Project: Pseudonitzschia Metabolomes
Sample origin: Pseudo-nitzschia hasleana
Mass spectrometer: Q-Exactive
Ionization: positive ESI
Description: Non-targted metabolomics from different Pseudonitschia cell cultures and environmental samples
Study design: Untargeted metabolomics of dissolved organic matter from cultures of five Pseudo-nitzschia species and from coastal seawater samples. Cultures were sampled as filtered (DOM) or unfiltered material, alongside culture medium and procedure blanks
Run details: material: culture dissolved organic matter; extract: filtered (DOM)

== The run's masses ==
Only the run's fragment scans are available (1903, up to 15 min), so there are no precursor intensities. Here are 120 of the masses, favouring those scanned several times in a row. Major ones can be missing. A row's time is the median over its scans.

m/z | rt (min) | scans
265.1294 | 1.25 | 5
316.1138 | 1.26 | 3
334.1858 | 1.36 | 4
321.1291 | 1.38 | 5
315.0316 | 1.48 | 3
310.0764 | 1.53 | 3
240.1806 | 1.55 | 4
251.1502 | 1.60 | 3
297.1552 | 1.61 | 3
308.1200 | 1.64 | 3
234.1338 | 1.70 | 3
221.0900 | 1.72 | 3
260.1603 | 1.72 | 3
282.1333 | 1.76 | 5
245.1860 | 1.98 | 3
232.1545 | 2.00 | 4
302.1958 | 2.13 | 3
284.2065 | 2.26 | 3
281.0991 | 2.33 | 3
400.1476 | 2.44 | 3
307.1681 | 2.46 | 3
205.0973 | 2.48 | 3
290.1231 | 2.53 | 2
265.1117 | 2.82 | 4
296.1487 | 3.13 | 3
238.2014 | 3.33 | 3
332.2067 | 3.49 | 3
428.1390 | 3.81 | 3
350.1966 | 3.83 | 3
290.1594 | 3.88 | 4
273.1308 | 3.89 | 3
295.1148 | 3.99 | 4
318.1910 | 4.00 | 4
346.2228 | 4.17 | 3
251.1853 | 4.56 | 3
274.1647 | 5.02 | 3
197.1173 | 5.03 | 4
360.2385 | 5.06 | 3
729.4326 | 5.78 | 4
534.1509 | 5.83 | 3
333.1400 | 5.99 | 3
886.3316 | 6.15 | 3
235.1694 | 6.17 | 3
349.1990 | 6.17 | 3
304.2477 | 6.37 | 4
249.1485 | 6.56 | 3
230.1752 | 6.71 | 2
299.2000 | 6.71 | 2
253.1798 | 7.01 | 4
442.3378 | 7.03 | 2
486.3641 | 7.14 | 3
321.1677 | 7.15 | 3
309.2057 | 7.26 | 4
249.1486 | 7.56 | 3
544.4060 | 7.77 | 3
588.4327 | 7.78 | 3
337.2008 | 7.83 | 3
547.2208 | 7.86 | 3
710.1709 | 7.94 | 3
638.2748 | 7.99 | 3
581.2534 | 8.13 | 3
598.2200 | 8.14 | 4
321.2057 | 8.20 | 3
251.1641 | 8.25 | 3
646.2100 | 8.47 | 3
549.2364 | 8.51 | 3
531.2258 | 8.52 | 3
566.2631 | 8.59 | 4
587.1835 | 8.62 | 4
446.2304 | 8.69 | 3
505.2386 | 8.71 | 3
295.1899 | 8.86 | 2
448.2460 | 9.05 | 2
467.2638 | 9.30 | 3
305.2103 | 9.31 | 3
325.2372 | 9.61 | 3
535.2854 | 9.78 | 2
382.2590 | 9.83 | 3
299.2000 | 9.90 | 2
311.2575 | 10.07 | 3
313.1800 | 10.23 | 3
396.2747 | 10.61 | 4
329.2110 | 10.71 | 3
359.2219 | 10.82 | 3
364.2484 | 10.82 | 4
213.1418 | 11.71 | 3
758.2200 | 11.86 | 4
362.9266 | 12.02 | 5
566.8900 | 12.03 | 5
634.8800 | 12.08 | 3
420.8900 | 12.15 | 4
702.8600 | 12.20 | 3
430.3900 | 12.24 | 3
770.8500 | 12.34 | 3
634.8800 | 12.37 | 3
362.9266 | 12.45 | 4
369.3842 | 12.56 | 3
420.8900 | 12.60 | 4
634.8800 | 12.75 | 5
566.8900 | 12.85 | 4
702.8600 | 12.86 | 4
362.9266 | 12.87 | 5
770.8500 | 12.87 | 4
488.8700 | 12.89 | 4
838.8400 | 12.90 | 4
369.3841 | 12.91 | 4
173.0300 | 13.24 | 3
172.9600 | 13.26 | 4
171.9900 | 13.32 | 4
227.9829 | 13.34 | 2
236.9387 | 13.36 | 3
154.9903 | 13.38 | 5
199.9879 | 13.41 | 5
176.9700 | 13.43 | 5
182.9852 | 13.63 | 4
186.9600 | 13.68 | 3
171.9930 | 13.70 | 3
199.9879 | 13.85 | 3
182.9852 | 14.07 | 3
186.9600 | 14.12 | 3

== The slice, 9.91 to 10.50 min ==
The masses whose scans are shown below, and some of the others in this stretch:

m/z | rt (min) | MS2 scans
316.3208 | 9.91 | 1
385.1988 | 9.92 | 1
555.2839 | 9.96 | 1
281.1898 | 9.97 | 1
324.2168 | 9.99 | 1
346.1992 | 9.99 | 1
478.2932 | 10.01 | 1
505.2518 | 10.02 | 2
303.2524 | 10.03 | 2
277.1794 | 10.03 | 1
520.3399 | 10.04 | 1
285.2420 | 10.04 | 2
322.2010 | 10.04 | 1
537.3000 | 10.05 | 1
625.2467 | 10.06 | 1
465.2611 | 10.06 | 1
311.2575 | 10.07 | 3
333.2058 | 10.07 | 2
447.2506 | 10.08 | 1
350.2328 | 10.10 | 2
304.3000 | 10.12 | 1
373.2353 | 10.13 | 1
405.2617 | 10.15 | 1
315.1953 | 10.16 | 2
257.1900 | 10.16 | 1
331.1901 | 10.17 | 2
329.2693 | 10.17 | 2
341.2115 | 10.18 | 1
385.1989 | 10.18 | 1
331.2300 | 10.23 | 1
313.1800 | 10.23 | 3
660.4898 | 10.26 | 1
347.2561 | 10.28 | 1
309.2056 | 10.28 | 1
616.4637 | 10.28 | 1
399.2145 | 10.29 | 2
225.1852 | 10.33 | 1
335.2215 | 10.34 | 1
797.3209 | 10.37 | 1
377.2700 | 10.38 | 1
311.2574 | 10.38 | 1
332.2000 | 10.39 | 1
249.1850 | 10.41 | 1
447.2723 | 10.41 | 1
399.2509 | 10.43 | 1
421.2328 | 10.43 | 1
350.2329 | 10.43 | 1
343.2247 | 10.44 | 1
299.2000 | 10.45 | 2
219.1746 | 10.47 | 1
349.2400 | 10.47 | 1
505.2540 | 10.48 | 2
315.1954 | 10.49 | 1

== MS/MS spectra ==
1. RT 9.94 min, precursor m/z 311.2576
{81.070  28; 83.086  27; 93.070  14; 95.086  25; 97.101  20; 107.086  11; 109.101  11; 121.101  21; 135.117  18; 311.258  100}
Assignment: The ion is C19H35O3+. (p = 1.00). Class: Glycerolipids.
Fragment ions:
81.070 C6H9+
83.086 C6H11+
93.070 C7H9+
95.086 C7H11+
97.101 C7H13+
107.086 C8H11+
109.101 C8H13+
121.101 C9H13+
135.117 C10H15+
311.258 precursor

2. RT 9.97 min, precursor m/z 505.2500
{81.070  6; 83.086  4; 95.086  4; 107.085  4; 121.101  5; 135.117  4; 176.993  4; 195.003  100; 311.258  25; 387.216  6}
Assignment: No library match. No formula scored well. Fragments with one fitting formula: 121.101 C9H13+, 81.070 C6H9+.

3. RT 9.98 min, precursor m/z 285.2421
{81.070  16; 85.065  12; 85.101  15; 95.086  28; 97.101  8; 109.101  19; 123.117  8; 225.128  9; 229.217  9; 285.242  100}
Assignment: A weak lead: MG 14:0, C17H34O4, [M+H-H2O]+. (p = 0.66).
Fragment ions:
81.070 C6H9+
85.065 C5H9O+
85.101 C6H13+
95.086 C7H11+
97.101 C7H13+
109.101 C8H13+
123.117 C9H15+
229.217 C14H29O2+ (C3H4O lost)
285.242 precursor

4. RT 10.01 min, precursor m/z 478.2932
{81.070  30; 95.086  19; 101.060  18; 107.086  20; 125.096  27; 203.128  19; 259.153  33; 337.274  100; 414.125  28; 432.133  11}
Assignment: [M+H]+ of LPE 18:2, C23H44NO7P (rule-based lipid annotation). Double-bond position and branching are not determined.
Fragment ions:
81.070 C6H9+
95.086 C7H11+
101.060 C5H9O2+
107.086 C8H11+
125.096 C8H13O+
203.128 C10H19O4+
337.274 C21H37O3+

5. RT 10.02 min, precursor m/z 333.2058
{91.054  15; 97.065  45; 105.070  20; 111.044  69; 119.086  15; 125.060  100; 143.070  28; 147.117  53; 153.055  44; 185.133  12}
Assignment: C20H29O4+; most likely C20H28O4 as [M+H]+. No structure assigned. (p = 0.77).
Fragment ions:
91.054 C7H7+
97.065 C6H9O+
105.070 C8H9+
111.044 C6H7O2+
119.086 C9H11+
125.060 C7H9O2+
143.070 C7H11O3+
147.117 C11H15+
153.055 C8H9O3+
185.133 C14H17+

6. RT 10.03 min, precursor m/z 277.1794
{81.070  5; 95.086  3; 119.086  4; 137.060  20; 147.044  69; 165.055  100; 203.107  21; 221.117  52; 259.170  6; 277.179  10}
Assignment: The ion is C17H25O3+. (p = 1.00).
Fragment ions:
81.070 C6H9+
119.086 C9H11+
137.060 C8H9O2+
147.044 C9H7O2+
165.055 C9H9O3+
203.107 C13H15O2+ (C4H10O lost)
221.117 C13H17O3+ (C4H8 lost)
259.170 C17H23O2+ (H2O lost)
277.179 precursor

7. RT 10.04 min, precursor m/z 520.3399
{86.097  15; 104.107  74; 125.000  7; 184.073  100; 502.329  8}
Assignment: lysophosphatidylcholine; LPC 18:2; C26H50NO7P; [M+H]+.
Fragment ions:
86.097 C5H12N+
104.107 C5H14NO+
125.000 C2H6O4P+
184.073 C5H15NO4P+
502.329 C26H49NO6P+ (H2O lost)

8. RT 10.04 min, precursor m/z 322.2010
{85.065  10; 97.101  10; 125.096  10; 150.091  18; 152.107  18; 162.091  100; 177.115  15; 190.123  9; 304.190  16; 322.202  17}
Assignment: The ion is C18H28NO4+. (p = 0.99).
Fragment ions:
85.065 C5H9O+
97.101 C7H13+
125.096 C8H13O+
150.091 C9H12NO+
152.107 C9H14NO+
162.091 C10H12NO+
190.123 C12H16NO+
304.190 C18H26NO3+ (H2O lost)
322.202 precursor

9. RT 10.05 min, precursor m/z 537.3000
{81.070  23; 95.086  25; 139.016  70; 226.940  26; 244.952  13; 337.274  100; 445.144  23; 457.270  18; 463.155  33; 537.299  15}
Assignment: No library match. No formula scored well. Fragments with one fitting formula: 95.086 C7H11+, 81.070 C6H9+.

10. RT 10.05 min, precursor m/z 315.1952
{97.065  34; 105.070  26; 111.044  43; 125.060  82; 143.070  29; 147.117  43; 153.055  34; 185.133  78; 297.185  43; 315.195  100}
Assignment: The ion is C20H27O3+. (p = 1.00).
Fragment ions:
97.065 C6H9O+
105.070 C8H9+
111.044 C6H7O2+
125.060 C7H9O2+
143.070 C7H11O3+
147.117 C11H15+
153.055 C8H9O3+
185.133 C14H17+
297.185 C20H25O2+ (H2O lost)
315.195 precursor

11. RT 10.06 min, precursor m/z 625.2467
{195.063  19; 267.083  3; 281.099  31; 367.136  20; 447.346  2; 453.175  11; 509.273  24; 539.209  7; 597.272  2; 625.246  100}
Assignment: Tentatively CC1CC(=O)OC(C)CC(=O)OC(C)CC(=O)OC(C)CC(=O)OC(C)CC(=O)OC(C)CC(=O)OC(C)CC(=O)O1 (C28H42O14, [M+Na]+). (p = 0.55).
Possible structures for C28H42O14 [M+Na]+ (probability):
CC1CC(=O)OC(C)CC(=O)OC(C)CC(=O)OC(C)CC(=O)OC(C)CC(=O)OC(C)CC(=O)OC(C)CC(=O)O1 55%
CCC1OC(=O)C(CC)OC(=O)C(CC)OC(=O)C(CC)OC(=O)C(CC)OC(=O)C(CC)OC(=O)C(CC)OC1=O 6%
not listed 39%
Fragment ions:
195.063 C8H12NaO4+
267.083 C11H16NaO6+
281.099 C12H18NaO6+
367.136 C16H24NaO8+
509.273 C25H42NaO9+
539.209 C24H36NaO12+ (C4H6O2 lost)
625.246 precursor

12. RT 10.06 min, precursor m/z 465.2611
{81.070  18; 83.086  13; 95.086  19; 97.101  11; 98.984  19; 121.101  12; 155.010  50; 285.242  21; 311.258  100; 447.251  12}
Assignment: Ion formula probably C22H42O8P+. (p = 0.81).
Fragment ions:
81.070 C6H9+
83.086 C6H11+
95.086 C7H11+
97.101 C7H13+
98.984 H4O4P+
121.101 C9H13+
155.010 C3H8O5P+
285.242 C17H33O3+
311.258 C19H35O3+
447.251 C22H40O7P+ (H2O lost)

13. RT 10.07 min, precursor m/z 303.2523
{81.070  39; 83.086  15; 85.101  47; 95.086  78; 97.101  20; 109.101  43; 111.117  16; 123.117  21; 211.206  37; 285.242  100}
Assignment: Comes out with scan 3, and together they fit one molecule, C17H34O4, as [M+H-H2O]+ there and [M+H]+ here. Tentative: MG 14:0 (C17H34O4, [M+H]+).
Fragment ions:
81.070 C6H9+
83.086 C6H11+
85.101 C6H13+
95.086 C7H11+
97.101 C7H13+
109.101 C8H13+
111.117 C8H15+
123.117 C9H15+
211.206 C14H27O+ (C3H8O3 lost)
285.242 C17H33O3+ (H2O lost)

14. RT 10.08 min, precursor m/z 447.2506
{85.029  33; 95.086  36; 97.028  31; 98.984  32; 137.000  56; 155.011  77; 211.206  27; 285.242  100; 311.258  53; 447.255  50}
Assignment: Ion formula probably C22H40O7P+. (p = 0.51).
Fragment ions:
85.029 C4H5O2+
95.086 C7H11+
97.028 C5H5O2+
98.984 H4O4P+
137.000 C3H6O4P+
155.011 C3H8O5P+
211.206 C14H27O+
285.242 C17H33O3+
311.258 C19H35O3+
447.255 precursor

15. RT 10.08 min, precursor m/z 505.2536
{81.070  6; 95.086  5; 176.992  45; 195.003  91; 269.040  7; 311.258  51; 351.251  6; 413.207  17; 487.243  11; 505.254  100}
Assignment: [M+Na]+ of LPG 16:1, C22H43O9P. (p = 0.99).
Fragment ions:
81.070 C6H9+
95.086 C7H11+
176.992 C3H7NaO5P+
195.003 C3H9NaO6P+
311.258 C19H35O3+
351.251 C19H36NaO4+
413.207 C19H35NaO6P+ (C3H8O3 lost)
487.243 C22H41NaO8P+ (H2O lost)
505.254 precursor

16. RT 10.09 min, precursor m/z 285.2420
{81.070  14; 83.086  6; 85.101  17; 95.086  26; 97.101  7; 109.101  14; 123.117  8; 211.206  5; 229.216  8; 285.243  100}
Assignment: The ion is C17H33O3+. (p = 1.00).
Fragment ions:
81.070 C6H9+
83.086 C6H11+
85.101 C6H13+
95.086 C7H11+
97.101 C7H13+
109.101 C8H13+
123.117 C9H15+
211.206 C14H27O+ (C3H6O2 lost)
229.216 C14H29O2+ (C3H4O lost)
285.243 precursor

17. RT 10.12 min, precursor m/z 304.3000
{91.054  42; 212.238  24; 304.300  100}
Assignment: The ion is C21H38N+. (p = 1.00). Class: Benzene and substituted derivatives.
Fragment ions:
91.054 C7H7+
212.238 C14H30N+ (C7H8 lost)
304.300 precursor

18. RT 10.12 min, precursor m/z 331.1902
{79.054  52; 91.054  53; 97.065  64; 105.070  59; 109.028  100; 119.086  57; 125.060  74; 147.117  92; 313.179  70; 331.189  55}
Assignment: The ion is C20H27O4+. (p = 1.00).
Fragment ions:
79.054 C6H7+
91.054 C7H7+
97.065 C6H9O+
105.070 C8H9+
109.028 C6H5O2+
119.086 C9H11+
125.060 C7H9O2+
147.117 C11H15+
313.179 C20H25O3+ (H2O lost)
331.189 precursor

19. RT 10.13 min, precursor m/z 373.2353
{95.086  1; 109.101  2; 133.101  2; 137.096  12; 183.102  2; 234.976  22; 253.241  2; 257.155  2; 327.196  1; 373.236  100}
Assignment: Ion formula probably C21H34NaO4+.

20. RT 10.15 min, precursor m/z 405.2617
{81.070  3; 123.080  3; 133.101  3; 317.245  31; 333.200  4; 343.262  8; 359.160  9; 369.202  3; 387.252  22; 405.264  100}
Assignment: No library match. Candidate ion formulas, none certain: C22H38NaO5+ 0.41. Losses from the precursor: H2O to 387.252. Fragments with one fitting formula: 133.101 C10H13+, 123.080 C8H11O+, 81.070 C6H9+.

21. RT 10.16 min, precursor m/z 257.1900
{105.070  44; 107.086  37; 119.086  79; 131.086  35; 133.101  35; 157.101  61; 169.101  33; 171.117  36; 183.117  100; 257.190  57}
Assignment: The ion is C18H25O+. (p = 1.00).
Fragment ions:
105.070 C8H9+
107.086 C8H11+
119.086 C9H11+
131.086 C10H11+
133.101 C10H13+
157.101 C12H13+
169.101 C13H13+ (C5H12O lost)
171.117 C13H15+ (C5H10O lost)
183.117 C14H15+ (C4H10O lost)
257.190 precursor

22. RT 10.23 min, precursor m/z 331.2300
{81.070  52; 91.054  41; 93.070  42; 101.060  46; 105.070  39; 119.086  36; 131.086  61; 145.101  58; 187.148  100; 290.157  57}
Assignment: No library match. Candidate ion formulas, none certain: C18H35O3S+ 0.44. Fragments with one fitting formula: 131.086 C10H11+, 119.086 C9H11+, 105.070 C8H9+, 101.060 C5H9O2+, 93.070 C7H9+, 91.054 C7H7+, 81.070 C6H9+. Commonly read as 91.054 (benzyl or tropylium), though other structures fit.

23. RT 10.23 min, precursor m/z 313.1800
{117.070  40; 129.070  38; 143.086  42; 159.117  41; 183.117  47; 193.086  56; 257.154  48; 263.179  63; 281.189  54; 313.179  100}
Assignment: The ion is C20H25O3+. (p = 0.99).
Fragment ions:
117.070 C9H9+
129.070 C10H9+
143.086 C11H11+
159.117 C12H15+
183.117 C14H15+
193.086 C11H13O3+
257.154 C17H21O2+ (C3H4O lost)
313.179 precursor

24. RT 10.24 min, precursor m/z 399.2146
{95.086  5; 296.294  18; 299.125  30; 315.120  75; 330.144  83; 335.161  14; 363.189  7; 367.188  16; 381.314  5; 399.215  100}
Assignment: C22H32NaO5+; most likely C22H32O5 as [M+Na]+. No structure assigned. (p = 0.74).
Possible structures for C22H32O5 [M+Na]+ (probability):
COC1(CC=C(C)C)C(=O)C(C(=O)CC(C)C)=C(O)C(CC=C(C)C)=C1O 14%
not listed 86%
Fragment ions:
95.086 C7H11+
299.125 C16H20NaO4+
315.120 C16H20NaO5+ (C6H12 lost)
330.144 C17H23NaO5+•
367.188 C21H28NaO4+ (CH4O lost)
399.215 precursor

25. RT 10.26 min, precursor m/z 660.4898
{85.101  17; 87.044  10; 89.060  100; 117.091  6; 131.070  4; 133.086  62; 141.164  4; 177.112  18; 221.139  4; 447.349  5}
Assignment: [M+NH4]+ of C32H66O12; a weak lead is CCCCCCCCCCOCCOCCOCCOCCOCCOCCOCCOCCOCCOCCOCCO or something close to it. (p = 0.60). Class: Organooxygen compounds.
Fragment ions:
85.101 C6H13+
87.044 C4H7O2+
89.060 C4H9O2+
117.091 C6H13O2+
133.086 C6H13O3+
177.112 C8H17O4+

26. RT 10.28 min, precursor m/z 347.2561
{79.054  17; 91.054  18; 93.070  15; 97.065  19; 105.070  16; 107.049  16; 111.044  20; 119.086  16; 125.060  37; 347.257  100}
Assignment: Ion formula probably C22H35O3+. (p = 0.71).
Fragment ions:
79.054 C6H7+
91.054 C7H7+
93.070 C7H9+
97.065 C6H9O+
105.070 C8H9+
107.049 C7H7O+
111.044 C6H7O2+
119.086 C9H11+
125.060 C7H9O2+
347.257 precursor

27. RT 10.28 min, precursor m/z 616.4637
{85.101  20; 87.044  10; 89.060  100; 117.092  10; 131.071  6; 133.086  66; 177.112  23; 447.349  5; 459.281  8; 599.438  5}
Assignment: [M+NH4]+ of C30H62O11; a weak lead is CCCCCCCCCCOCCOCCOCCOCCOCCOCCOCCOCCOCCOCCO or something close to it. (p = 0.60). Class: Organooxygen compounds.
Fragment ions:
85.101 C6H13+
87.044 C4H7O2+
89.060 C4H9O2+
117.092 C6H13O2+
131.071 C6H11O3+
133.086 C6H13O3+
177.112 C8H17O4+
459.281 C20H43O11+
599.438 C30H63O11+ (NH3 lost)

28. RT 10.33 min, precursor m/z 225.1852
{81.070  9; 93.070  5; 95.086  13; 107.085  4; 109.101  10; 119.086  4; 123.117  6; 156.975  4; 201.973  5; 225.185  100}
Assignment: The ion is C14H25O2+. (p = 1.00).
Fragment ions:
81.070 C6H9+
93.070 C7H9+
95.086 C7H11+
107.085 C8H11+
109.101 C8H13+
119.086 C9H11+
123.117 C9H15+
225.185 precursor

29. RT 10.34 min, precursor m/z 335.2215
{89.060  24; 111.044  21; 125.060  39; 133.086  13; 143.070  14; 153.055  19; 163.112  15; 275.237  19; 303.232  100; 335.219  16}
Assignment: The ion is C20H31O4+. (p = 0.99).
Fragment ions:
111.044 C6H7O2+
125.060 C7H9O2+
143.070 C7H11O3+
153.055 C8H9O3+
163.112 C11H15O+
335.219 precursor

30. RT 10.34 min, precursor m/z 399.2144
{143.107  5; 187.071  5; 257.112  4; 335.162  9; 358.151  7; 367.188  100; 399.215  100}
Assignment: C22H32NaO5+; most likely C22H32O5 as [M+Na]+. No structure assigned. (p = 0.97).
Fragment ions:
143.107 C8H15O2+
367.188 C21H28NaO4+ (CH4O lost)
399.215 precursor

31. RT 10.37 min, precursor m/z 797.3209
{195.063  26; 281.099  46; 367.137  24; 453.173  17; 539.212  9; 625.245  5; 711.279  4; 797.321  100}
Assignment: C36H54NaO18+; most likely C36H54O18 as [M+Na]+. No structure assigned. (p = 0.90). Class: Carboxylic acids and derivatives.
Possible structures for C36H54O18 [M+Na]+ (probability):
CC1CC(=O)OC(C)CC(=O)OC(C)CC(=O)OC(C)CC(=O)OC(C)CC(=O)OC(C)CC(=O)OC(C)CC(=O)OC(C)CC(=O)OC(C)CC(=O)O1 (in silico) 18%
not listed 82%
Fragment ions:
195.063 C8H12NaO4+
281.099 C12H18NaO6+
367.137 C16H24NaO8+
453.173 C20H30NaO10+
625.245 C28H42NaO14+
797.321 precursor

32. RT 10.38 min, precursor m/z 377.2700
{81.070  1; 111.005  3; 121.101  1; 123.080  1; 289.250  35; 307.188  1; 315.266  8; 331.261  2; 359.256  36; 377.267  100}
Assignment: Ion formula probably C23H37O4+. This scan alone may not settle the call.

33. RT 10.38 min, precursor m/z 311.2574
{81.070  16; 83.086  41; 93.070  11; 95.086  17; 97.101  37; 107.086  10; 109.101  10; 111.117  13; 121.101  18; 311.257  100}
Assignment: A weak lead: MG 16:1, C19H36O4, [M+H-H2O]+. (p = 0.76).
Fragment ions:
81.070 C6H9+
83.086 C6H11+
93.070 C7H9+
95.086 C7H11+
97.101 C7H13+
107.086 C8H11+
109.101 C8H13+
111.117 C8H15+
121.101 C9H13+
311.257 precursor

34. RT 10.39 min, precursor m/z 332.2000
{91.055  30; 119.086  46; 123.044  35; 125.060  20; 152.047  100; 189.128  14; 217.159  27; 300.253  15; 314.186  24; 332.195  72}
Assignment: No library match. Candidate ion formulas, none certain: C15H30N3O3S+ 0.13. Fragments with one fitting formula: 125.060 C7H9O2+, 123.044 C7H7O2+, 119.086 C9H11+, 91.055 C7H7+. Commonly read as 91.055 (benzyl or tropylium), though other structures fit.

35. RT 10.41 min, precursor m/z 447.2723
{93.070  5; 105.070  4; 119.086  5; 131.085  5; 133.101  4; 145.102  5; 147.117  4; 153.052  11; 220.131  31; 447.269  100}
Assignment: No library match. Candidate ion formulas, none certain: C24H40NaO6+ 0.12. Fragments with one fitting formula: 147.117 C11H15+, 145.102 C11H13+, 133.101 C10H13+, 131.085 C10H11+, 119.086 C9H11+, 105.070 C8H9+, 93.070 C7H9+.

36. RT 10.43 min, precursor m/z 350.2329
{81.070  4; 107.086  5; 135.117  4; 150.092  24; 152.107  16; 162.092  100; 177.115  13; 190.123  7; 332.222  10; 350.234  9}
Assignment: The ion is C20H32NO4+. (p = 0.99).
Fragment ions:
81.070 C6H9+
107.086 C8H11+
135.117 C10H15+
150.092 C9H12NO+
152.107 C9H14NO+
162.092 C10H12NO+
190.123 C12H16NO+
332.222 C20H30NO3+ (H2O lost)
350.234 precursor

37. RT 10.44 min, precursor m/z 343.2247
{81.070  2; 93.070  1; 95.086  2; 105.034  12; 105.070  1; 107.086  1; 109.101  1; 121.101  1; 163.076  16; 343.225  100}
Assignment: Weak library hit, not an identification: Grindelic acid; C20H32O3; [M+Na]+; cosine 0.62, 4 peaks. Candidate ion formulas, none certain: C20H32NaO3+ 0.28. Fragments with one fitting formula: 121.101 C9H13+, 109.101 C8H13+, 107.086 C8H11+, 105.070 C8H9+, 95.086 C7H11+, 93.070 C7H9+, 81.070 C6H9+.

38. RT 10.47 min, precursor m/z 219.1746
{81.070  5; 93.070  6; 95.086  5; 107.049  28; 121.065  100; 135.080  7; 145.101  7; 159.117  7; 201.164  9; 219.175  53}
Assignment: The ion is C15H23O+. (p = 1.00).
Fragment ions:
81.070 C6H9+
93.070 C7H9+
95.086 C7H11+
107.049 C7H7O+
121.065 C8H9O+ (C7H14 lost)
135.080 C9H11O+ (C6H12 lost)
145.101 C11H13+ (C4H10O lost)
159.117 C12H15+ (C3H8O lost)
201.164 C15H21+ (H2O lost)
219.175 precursor

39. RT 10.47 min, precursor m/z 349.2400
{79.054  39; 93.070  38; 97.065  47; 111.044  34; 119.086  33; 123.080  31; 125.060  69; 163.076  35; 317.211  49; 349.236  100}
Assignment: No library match. No formula scored well. Fragments with one fitting formula: 125.060 C7H9O2+, 123.080 C8H11O+, 119.086 C9H11+, 111.044 C6H7O2+, 97.065 C6H9O+, 93.070 C7H9+, 79.054 C6H7+.

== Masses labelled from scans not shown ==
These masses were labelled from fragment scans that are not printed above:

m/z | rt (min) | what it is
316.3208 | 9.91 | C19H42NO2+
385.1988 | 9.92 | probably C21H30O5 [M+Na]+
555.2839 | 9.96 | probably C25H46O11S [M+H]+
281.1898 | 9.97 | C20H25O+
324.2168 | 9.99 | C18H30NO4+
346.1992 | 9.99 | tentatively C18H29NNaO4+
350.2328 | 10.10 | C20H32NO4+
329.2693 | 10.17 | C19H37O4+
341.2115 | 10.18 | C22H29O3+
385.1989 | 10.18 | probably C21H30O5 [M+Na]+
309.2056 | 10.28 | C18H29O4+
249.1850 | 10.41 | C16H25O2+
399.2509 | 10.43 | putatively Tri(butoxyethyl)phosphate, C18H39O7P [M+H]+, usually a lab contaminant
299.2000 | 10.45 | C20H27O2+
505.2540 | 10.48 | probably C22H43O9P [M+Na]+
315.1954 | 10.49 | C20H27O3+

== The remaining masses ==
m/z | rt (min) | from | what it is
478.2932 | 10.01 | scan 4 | LPE 18:2, C23H44NO7P [M+H]+
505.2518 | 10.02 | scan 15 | LPG 16:1, C22H43O9P [M+Na]+
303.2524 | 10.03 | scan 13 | tentatively MG 14:0 or an isomer, C17H34O4 [M+H]+
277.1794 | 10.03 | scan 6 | C17H25O3+
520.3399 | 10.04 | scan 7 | LPC 18:2, C26H50NO7P [M+H]+
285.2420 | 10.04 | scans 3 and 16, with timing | probably [M+H-H2O]+ of the molecule that gives 303.2524 (tentatively MG 14:0 or an isomer)
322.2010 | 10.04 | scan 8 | C18H28NO4+
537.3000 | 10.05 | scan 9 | unlabelled
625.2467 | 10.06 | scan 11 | tentatively CC1CC(=O)OC(C)CC(=O)OC(C)CC(=O)OC(C)CC(=O)OC(C)CC(=O)OC(C)CC(=O)OC(C)CC(=O)O1, C28H42O14 [M+Na]+, usually a lab contaminant
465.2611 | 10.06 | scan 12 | tentatively C22H42O8P+
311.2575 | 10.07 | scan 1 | C19H35O3+
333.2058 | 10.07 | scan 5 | probably C20H28O4 [M+H]+
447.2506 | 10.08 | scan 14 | tentatively C22H40O7P+
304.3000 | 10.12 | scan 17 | C21H38N+
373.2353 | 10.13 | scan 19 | tentatively C21H34NaO4+
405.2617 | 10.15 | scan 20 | unlabelled
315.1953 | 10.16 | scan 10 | C20H27O3+
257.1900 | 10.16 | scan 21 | C18H25O+
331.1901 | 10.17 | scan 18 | C20H27O4+
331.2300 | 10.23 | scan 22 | unlabelled
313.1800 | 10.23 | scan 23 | C20H25O3+
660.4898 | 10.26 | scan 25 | tentatively CCCCCCCCCCOCCOCCOCCOCCOCCOCCOCCOCCOCCOCCOCCO or an isomer, C32H66O12 [M+NH4]+, usually a lab contaminant
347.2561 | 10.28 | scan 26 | tentatively C22H35O3+
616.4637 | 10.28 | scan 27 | tentatively CCCCCCCCCCOCCOCCOCCOCCOCCOCCOCCOCCOCCOCCO or an isomer, C30H62O11 [M+NH4]+, usually a lab contaminant
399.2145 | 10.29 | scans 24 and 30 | probably C22H32O5 [M+Na]+
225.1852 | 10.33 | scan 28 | C14H25O2+
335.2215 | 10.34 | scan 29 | C20H31O4+
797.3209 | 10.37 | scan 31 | probably C36H54O18 [M+Na]+
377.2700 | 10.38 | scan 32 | tentatively C23H37O4+
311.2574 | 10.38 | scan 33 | tentatively MG 16:1, C19H36O4 [M+H-H2O]+
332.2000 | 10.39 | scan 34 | unlabelled
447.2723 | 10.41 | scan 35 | unlabelled
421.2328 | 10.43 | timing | probably [M+Na]+ of the molecule that gives 399.2509 (putatively Tri(butoxyethyl)phosphate), usually a lab contaminant
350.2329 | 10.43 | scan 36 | C20H32NO4+
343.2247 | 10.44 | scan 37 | unlabelled
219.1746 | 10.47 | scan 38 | C15H23O+
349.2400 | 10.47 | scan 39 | unlabelled

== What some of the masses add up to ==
- At 10.03 min, 2 masses probably come from one molecule, tentatively MG 14:0 or an isomer (C17H34O4): 303.2524 [M+H]+ and 285.2420 [M+H-H2O]+.
- At 10.43 min, 2 masses probably come from one molecule, putatively Tri(butoxyethyl)phosphate (C18H39O7P), usually a lab contaminant: 399.2509 [M+H]+ and 421.2328 [M+Na]+.